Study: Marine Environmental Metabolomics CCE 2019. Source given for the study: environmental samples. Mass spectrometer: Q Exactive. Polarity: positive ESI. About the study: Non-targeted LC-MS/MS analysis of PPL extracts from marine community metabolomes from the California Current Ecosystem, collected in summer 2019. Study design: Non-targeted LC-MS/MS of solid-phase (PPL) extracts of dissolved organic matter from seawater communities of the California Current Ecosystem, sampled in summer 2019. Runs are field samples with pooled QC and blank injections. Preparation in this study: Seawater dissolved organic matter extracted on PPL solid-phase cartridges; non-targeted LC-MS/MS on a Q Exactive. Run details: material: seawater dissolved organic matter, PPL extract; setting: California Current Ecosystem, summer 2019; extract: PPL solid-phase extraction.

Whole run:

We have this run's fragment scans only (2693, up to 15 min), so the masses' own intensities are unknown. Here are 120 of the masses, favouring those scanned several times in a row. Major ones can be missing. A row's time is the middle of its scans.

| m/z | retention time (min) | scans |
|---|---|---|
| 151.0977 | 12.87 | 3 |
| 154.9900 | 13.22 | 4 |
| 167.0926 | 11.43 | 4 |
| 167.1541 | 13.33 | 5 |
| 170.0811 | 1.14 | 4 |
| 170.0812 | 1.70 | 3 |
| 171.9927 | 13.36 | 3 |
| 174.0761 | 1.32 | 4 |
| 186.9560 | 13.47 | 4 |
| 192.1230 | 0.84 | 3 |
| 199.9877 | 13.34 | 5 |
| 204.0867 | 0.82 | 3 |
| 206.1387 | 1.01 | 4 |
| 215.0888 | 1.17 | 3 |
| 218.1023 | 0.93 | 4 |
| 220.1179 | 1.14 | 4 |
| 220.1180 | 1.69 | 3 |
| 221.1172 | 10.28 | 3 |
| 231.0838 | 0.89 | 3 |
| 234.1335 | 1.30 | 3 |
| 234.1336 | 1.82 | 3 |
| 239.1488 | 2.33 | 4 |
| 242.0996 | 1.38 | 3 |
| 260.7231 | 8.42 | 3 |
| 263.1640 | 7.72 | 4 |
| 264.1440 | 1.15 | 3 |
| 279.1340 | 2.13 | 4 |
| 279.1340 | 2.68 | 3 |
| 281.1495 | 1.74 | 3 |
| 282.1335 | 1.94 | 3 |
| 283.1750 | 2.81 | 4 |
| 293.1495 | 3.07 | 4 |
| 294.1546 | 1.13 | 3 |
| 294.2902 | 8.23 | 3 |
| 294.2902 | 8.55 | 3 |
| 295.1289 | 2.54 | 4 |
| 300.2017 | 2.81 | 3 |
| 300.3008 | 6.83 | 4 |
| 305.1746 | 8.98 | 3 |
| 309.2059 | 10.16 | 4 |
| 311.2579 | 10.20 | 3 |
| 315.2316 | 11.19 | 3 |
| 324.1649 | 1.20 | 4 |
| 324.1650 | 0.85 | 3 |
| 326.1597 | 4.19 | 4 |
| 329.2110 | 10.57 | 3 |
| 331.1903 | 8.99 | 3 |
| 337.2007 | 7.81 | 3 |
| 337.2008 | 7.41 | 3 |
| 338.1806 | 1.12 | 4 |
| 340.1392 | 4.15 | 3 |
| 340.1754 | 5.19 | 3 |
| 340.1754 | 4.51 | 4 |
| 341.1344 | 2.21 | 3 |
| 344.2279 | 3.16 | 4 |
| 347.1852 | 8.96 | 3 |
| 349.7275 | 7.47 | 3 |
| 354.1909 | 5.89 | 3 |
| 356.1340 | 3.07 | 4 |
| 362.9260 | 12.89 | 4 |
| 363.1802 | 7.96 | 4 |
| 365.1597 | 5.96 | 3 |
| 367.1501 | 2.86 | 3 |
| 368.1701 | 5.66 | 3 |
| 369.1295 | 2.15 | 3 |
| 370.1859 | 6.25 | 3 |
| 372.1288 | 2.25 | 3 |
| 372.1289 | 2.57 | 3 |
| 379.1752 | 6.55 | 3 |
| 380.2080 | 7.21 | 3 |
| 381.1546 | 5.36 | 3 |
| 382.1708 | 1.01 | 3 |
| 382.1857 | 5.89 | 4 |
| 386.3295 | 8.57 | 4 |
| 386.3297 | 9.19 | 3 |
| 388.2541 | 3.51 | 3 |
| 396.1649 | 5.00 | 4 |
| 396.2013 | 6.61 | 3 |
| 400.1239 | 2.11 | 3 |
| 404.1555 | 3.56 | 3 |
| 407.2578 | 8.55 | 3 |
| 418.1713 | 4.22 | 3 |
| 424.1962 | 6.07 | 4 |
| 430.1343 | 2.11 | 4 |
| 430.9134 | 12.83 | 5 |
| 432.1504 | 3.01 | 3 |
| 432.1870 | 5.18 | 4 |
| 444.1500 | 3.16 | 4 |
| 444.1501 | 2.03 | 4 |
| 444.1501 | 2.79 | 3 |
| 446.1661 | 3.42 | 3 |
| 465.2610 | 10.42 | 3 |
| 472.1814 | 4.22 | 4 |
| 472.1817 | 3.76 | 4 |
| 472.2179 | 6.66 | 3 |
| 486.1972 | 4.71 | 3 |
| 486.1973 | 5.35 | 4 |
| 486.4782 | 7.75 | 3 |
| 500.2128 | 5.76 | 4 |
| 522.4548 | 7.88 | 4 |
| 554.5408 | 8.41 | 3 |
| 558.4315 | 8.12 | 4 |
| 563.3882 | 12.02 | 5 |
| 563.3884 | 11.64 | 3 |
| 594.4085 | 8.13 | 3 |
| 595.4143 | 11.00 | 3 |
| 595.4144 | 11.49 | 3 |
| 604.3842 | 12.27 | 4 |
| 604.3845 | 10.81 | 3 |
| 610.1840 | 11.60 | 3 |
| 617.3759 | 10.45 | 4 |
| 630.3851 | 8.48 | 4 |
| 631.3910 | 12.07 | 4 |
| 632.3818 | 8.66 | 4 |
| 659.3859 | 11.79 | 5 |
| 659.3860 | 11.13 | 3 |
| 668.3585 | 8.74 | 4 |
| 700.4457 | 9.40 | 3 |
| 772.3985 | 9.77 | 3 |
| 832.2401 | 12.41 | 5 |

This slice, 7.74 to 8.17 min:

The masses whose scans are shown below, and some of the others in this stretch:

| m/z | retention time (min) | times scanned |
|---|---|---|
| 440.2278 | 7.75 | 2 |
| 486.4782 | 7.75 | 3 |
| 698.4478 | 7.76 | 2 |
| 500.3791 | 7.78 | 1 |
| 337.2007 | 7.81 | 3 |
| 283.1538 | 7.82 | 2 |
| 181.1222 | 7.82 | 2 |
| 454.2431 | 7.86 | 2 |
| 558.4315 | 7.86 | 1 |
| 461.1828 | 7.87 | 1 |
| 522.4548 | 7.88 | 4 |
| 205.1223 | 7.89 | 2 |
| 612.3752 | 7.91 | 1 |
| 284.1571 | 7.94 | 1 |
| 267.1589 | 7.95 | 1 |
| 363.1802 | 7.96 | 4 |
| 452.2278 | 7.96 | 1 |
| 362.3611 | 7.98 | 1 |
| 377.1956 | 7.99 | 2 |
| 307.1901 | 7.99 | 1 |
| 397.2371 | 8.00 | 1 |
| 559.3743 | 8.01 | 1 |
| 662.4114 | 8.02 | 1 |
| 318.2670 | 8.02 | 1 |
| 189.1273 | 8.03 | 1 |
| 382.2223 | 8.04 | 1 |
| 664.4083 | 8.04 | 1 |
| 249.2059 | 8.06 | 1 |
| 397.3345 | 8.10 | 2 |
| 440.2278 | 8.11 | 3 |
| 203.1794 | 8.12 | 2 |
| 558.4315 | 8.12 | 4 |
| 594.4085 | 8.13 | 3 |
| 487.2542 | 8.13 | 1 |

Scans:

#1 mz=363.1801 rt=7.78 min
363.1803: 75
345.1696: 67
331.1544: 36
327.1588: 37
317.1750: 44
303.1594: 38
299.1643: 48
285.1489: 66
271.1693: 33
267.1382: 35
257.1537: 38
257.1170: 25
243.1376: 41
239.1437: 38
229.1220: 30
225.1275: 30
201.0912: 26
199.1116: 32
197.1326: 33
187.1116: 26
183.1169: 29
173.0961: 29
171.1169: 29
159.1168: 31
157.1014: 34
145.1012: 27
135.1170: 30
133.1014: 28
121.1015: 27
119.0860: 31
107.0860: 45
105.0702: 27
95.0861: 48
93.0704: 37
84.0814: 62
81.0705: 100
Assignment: Mass differences fit CH4O to 331.1544, CH2O2 to 317.1750, C2H4O2 to 303.1594, CH2O2 + H2O to 299.1643. Small ions: 171.1169 C13H15+, 159.1168 C12H15+, 157.1014 C12H13+, 145.1012 C11H13+, 135.1170 C10H15+, 133.1014 C10H13+, 121.1015 C9H13+, 119.0860 C9H11+, 107.0860 C8H11+, 105.0702 C8H9+, 95.0861 C7H11+, 93.0704 C7H9+, 84.0814 C5H10N+, 81.0705 C6H9+. No confident formula. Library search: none.

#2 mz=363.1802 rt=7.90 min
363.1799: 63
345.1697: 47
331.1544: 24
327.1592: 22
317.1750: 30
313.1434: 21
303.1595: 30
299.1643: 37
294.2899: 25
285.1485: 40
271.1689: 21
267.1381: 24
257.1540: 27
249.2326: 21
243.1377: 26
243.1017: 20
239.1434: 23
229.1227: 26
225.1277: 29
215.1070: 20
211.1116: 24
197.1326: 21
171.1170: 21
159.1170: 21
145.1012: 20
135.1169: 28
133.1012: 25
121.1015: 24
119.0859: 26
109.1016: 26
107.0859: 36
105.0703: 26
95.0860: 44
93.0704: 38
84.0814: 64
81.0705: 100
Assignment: Mass differences fit H2O to 345.1697, CH2O2 to 317.1750, C2H4O2 to 303.1595, CH2O2 + H2O to 299.1643. Small ions: 171.1170 C13H15+, 159.1170 C12H15+, 145.1012 C11H13+, 135.1169 C10H15+, 133.1012 C10H13+, 121.1015 C9H13+, 119.0859 C9H11+, 109.1016 C8H13+, 107.0859 C8H11+, 105.0703 C8H9+, 95.0860 C7H11+, 93.0704 C7H9+, 84.0814 C5H10N+, 81.0705 C6H9+. No confident formula. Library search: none.

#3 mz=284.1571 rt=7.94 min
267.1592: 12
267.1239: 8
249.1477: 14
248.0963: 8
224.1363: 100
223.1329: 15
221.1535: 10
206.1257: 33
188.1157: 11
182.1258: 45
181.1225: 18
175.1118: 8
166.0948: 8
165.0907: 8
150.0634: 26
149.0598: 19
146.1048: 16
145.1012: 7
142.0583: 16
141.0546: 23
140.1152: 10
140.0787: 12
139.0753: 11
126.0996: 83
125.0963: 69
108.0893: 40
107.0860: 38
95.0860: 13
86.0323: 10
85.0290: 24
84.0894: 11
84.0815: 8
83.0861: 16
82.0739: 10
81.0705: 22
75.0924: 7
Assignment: Ion formula probably C15H23O5+. What was isolated is the M+1 isotope of that ion.

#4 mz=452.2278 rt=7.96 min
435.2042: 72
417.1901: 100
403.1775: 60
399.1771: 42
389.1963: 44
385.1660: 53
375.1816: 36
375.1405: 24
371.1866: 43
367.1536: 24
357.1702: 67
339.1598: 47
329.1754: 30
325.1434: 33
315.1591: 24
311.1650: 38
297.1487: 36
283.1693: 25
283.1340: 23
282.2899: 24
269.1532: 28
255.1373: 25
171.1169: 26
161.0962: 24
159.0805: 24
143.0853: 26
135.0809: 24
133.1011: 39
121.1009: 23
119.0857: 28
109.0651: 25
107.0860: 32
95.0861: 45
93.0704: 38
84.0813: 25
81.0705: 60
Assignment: Composition C23H34NO8+; not identified further. (p = 0.99).
Annotated peaks: 435.2042 = C23H31O8+ loss of NH3 | 403.1775 = C22H27O7+ | 389.1963 = C22H29O6+ loss of CH5NO2 | 385.1660 = C22H25O6+ | 375.1816 = C21H27O6+ loss of C2H7NO2 | 371.1866 = C22H27O5+ | 367.1536 = C22H23O5+ | 357.1702 = C21H25O5+ | 339.1598 = C21H23O4+ | 329.1754 = C20H25O4+ | 325.1434 = C20H21O4+ | 315.1591 = C19H23O4+ | 311.1650 = C20H23O3+ | 283.1693 = C19H23O2+ | 171.1169 = C13H15+ | 161.0962 = C11H13O+ | 159.0805 = C11H11O+ | 143.0853 = C11H11+ | 135.0809 = C9H11O+ | 133.1011 = C10H13+ | 121.1009 = C9H13+ | 119.0857 = C9H11+ | 109.0651 = C7H9O+ | 107.0860 = C8H11+ | 95.0861 = C7H11+ | 93.0704 = C7H9+ | 81.0705 = C6H9+

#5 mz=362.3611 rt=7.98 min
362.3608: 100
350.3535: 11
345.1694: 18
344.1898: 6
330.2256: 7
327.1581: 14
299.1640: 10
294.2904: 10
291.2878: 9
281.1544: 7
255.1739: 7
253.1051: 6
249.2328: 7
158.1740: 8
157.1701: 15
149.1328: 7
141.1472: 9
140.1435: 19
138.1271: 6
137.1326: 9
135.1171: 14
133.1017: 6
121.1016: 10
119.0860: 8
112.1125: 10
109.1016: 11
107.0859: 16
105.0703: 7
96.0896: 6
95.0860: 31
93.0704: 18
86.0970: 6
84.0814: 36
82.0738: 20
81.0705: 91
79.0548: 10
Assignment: C24H45N2+; most likely C24H44N2 as [M+H]+. No structure assigned. What was isolated is the M+1 isotope of that ion. (p = 0.91)

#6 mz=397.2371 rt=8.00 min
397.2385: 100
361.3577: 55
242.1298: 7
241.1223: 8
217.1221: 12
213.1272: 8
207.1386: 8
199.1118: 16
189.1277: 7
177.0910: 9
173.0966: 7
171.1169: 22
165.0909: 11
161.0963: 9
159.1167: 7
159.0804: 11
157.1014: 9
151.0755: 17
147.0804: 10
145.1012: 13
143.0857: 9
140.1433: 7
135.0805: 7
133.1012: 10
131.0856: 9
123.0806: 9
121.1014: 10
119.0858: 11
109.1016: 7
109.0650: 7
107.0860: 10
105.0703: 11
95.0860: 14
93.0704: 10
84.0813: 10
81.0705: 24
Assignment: Small ions: 171.1169 C13H15+, 159.1167 C12H15+, 157.1014 C12H13+, 145.1012 C11H13+, 143.0857 C11H11+, 140.1433 C9H18N+, 133.1012 C10H13+, 131.0856 C10H11+, 123.0806 C8H11O+, 121.1014 C9H13+, 119.0858 C9H11+, 109.1016 C8H13+, 109.0650 C7H9O+, 107.0860 C8H11+, 105.0703 C8H9+, 95.0860 C7H11+, 93.0704 C7H9+, 84.0813 C5H10N+, 81.0705 C6H9+. No confident formula. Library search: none.

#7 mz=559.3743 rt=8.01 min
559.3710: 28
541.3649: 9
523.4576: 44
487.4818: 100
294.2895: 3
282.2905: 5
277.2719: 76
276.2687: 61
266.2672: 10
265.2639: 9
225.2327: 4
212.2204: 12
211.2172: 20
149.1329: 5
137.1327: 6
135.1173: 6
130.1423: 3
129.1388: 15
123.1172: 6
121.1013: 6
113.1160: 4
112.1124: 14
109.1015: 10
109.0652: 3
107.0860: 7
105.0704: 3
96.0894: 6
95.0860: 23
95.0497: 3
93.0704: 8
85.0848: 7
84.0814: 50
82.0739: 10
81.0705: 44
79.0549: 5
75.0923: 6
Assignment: Ion formula probably C32H51N2O6+. This scan alone may not settle the call.

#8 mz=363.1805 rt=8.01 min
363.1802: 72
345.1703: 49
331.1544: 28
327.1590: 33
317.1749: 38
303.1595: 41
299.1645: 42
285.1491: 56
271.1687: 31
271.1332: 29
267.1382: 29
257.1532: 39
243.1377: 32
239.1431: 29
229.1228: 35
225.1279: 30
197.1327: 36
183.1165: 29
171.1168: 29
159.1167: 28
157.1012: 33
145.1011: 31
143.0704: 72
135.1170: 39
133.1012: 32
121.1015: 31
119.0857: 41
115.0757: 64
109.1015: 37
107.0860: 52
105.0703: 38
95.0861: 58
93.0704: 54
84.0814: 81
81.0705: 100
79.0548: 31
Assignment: Mass differences fit H2O to 345.1703, CH4O to 331.1544, C2H4O2 to 303.1595, CH2O2 + H2O to 299.1645. Small ions: 171.1168 C13H15+, 159.1167 C12H15+, 157.1012 C12H13+, 145.1011 C11H13+, 135.1170 C10H15+, 133.1012 C10H13+, 121.1015 C9H13+, 119.0857 C9H11+, 115.0757 C6H11O2+, 109.1015 C8H13+, 107.0860 C8H11+, 105.0703 C8H9+, 95.0861 C7H11+, 93.0704 C7H9+, 84.0814 C5H10N+, 81.0705 C6H9+, 79.0548 C6H7+. No confident formula. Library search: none.

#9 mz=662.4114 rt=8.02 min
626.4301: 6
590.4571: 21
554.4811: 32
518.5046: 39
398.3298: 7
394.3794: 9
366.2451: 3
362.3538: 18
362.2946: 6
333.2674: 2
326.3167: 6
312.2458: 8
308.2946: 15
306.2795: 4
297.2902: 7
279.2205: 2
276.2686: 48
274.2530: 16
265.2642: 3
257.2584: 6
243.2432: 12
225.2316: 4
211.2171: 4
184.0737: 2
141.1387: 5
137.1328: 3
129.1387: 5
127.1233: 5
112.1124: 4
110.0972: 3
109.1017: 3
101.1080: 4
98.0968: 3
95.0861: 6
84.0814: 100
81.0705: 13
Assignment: Small ions: 141.1387 C8H17N2+, 127.1233 C7H15N2+, 95.0861 C7H11+, 84.0814 C5H10N+, 81.0705 C6H9+. No confident formula. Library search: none.

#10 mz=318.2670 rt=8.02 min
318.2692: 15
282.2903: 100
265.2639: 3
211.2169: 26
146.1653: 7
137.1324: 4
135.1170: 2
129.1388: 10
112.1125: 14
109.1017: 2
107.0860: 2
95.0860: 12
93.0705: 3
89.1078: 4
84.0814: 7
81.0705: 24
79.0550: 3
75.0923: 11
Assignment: Mass differences fit HCl to 282.2903. Small ions: 146.1653 C7H20N3+, 129.1388 C7H17N2+, 112.1125 C7H14N+, 95.0860 C7H11+, 84.0814 C5H10N+, 81.0705 C6H9+, 75.0923 C3H11N2+. No confident formula. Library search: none.

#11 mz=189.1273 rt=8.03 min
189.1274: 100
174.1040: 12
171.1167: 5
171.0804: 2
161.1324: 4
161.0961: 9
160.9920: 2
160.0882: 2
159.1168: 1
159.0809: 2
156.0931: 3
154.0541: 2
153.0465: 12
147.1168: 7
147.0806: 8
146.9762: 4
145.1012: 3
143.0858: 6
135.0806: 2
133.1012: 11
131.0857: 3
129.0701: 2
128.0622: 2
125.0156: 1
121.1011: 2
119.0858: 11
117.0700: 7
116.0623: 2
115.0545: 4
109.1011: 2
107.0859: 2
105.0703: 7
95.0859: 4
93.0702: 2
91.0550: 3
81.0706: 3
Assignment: Composition C13H17O+; not identified further. (p = 0.99).
Annotated peaks: 189.1274 = C13H17O+ precursor | 174.1040 = C12H14O+• | 171.1167 = C13H15+ loss of H2O | 161.1324 = C12H17+ loss of CO | 161.0961 = C11H13O+ loss of C2H4 | 160.0882 = C11H12O+• | 159.1168 = C12H15+ loss of CH2O | 159.0809 = C11H11O+ loss of C2H6 | 156.0931 = C12H12+• | 147.1168 = C11H15+ loss of C2H2O | 147.0806 = C10H11O+ loss of C3H6 | 145.1012 = C11H13+ loss of C2H4O | 143.0858 = C11H11+ loss of C2H6O | 135.0806 = C9H11O+ loss of C4H6 | 133.1012 = C10H13+ loss of C3H4O | 131.0857 = C10H11+ loss of C3H6O | 129.0701 = C10H9+ loss of C3H8O | 128.0622 = C10H8+• | 121.1011 = C9H13+ loss of C4H4O | 119.0858 = C9H11+ loss of C4H6O | 117.0700 = C9H9+ loss of C4H8O | 116.0623 = C9H8+• | 115.0545 = C9H7+ loss of C4H10O | 109.1011 = C8H13+ loss of C5H4O | 107.0859 = C8H11+ loss of C5H6O | 105.0703 = C8H9+ loss of C5H8O | 95.0859 = C7H11+ loss of C6H6O | 93.0702 = C7H9+ loss of C6H8O | 91.0550 = C7H7+ loss of C6H10O | 81.0706 = C6H9+

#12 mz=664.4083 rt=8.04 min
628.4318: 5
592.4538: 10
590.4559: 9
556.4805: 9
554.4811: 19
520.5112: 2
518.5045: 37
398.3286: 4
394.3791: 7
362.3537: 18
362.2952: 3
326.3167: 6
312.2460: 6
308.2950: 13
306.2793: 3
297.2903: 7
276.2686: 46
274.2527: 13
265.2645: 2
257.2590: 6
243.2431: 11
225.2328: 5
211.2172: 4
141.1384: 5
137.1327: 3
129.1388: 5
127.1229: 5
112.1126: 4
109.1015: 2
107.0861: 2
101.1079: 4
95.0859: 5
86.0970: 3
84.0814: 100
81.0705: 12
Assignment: Small ions: 95.0859 C7H11+, 84.0814 C5H10N+, 81.0705 C6H9+. No confident formula. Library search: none.

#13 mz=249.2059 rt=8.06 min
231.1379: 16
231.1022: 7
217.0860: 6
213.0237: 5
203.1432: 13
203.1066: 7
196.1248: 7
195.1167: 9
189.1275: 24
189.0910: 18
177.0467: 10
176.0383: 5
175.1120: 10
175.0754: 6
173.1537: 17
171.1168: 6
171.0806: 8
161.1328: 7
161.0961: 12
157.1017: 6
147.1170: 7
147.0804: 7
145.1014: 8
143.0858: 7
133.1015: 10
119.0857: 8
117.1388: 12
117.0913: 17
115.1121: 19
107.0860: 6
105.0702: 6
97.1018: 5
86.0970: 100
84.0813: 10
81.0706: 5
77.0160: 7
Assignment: Small ions: 117.1388 C6H17N2+, 117.0913 C6H13O2+, 115.1121 C7H15O+, 86.0970 C5H12N+, 84.0813 C5H10N+. No confident formula. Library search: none.

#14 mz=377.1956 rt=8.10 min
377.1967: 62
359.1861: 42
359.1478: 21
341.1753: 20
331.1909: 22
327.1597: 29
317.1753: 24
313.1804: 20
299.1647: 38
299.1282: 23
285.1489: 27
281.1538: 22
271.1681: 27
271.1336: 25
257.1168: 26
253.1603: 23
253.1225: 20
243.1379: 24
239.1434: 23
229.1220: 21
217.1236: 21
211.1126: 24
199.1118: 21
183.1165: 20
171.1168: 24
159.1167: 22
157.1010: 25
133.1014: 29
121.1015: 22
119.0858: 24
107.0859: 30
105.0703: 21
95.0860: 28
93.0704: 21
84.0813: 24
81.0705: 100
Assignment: Mass differences fit H2O to 359.1861, 2 H2O to 341.1753, CH2O2 to 331.1909, C2H4O2 to 317.1753. Small ions: 171.1168 C13H15+, 159.1167 C12H15+, 157.1010 C12H13+, 133.1014 C10H13+, 121.1015 C9H13+, 119.0858 C9H11+, 107.0859 C8H11+, 105.0703 C8H9+, 95.0860 C7H11+, 93.0704 C7H9+, 84.0813 C5H10N+, 81.0705 C6H9+. No confident formula. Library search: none.

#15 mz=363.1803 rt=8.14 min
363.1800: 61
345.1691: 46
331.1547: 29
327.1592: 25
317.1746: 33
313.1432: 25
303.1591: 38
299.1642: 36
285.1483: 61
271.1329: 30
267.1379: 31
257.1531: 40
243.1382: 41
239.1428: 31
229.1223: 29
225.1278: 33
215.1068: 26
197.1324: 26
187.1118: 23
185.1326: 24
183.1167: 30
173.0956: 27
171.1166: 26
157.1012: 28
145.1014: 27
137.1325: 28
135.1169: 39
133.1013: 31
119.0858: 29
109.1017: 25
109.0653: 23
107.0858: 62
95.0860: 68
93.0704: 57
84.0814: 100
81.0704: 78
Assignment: Mass differences fit CH4O to 331.1547, C2H4O2 to 303.1591, CH2O2 + H2O to 299.1642, C6H12O6 to 183.1167. Small ions: 157.1012 C12H13+, 145.1014 C11H13+, 137.1325 C10H17+, 135.1169 C10H15+, 133.1013 C10H13+, 119.0858 C9H11+, 109.1017 C8H13+, 109.0653 C7H9O+, 107.0858 C8H11+, 95.0860 C7H11+, 93.0704 C7H9+, 84.0814 C5H10N+, 81.0704 C6H9+. No confident formula. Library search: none.

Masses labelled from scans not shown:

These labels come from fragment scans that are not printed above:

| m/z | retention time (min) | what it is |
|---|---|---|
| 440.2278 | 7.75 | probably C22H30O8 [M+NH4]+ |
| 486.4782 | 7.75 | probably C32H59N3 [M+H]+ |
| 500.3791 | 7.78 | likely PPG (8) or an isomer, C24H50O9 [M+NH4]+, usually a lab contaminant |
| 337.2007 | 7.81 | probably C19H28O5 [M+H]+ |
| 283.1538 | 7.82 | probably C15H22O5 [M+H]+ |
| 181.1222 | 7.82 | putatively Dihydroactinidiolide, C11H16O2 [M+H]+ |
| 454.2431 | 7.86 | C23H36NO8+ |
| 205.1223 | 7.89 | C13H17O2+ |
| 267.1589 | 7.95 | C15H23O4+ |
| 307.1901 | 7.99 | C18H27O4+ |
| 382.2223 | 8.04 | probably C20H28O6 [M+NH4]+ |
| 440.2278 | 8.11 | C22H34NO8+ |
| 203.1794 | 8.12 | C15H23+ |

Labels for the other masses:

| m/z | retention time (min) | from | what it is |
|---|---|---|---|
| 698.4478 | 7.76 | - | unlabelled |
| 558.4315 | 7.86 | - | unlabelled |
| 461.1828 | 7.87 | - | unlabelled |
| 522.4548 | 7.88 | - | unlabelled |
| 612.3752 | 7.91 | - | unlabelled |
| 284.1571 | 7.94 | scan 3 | perhaps an isotope peak of C15H23O5+ |
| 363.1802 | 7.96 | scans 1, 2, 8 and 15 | unlabelled |
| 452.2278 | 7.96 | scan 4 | C23H34NO8+ |
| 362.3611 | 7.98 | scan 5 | perhaps an isotope peak of C24H45N2+ |
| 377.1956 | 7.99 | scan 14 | unlabelled |
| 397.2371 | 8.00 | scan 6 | unlabelled |
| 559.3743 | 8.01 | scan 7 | tentatively C32H51N2O6+ |
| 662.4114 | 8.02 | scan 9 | unlabelled |
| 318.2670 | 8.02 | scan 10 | unlabelled |
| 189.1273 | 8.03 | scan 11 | C13H17O+ |
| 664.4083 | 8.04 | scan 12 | unlabelled |
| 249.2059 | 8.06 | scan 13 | unlabelled |
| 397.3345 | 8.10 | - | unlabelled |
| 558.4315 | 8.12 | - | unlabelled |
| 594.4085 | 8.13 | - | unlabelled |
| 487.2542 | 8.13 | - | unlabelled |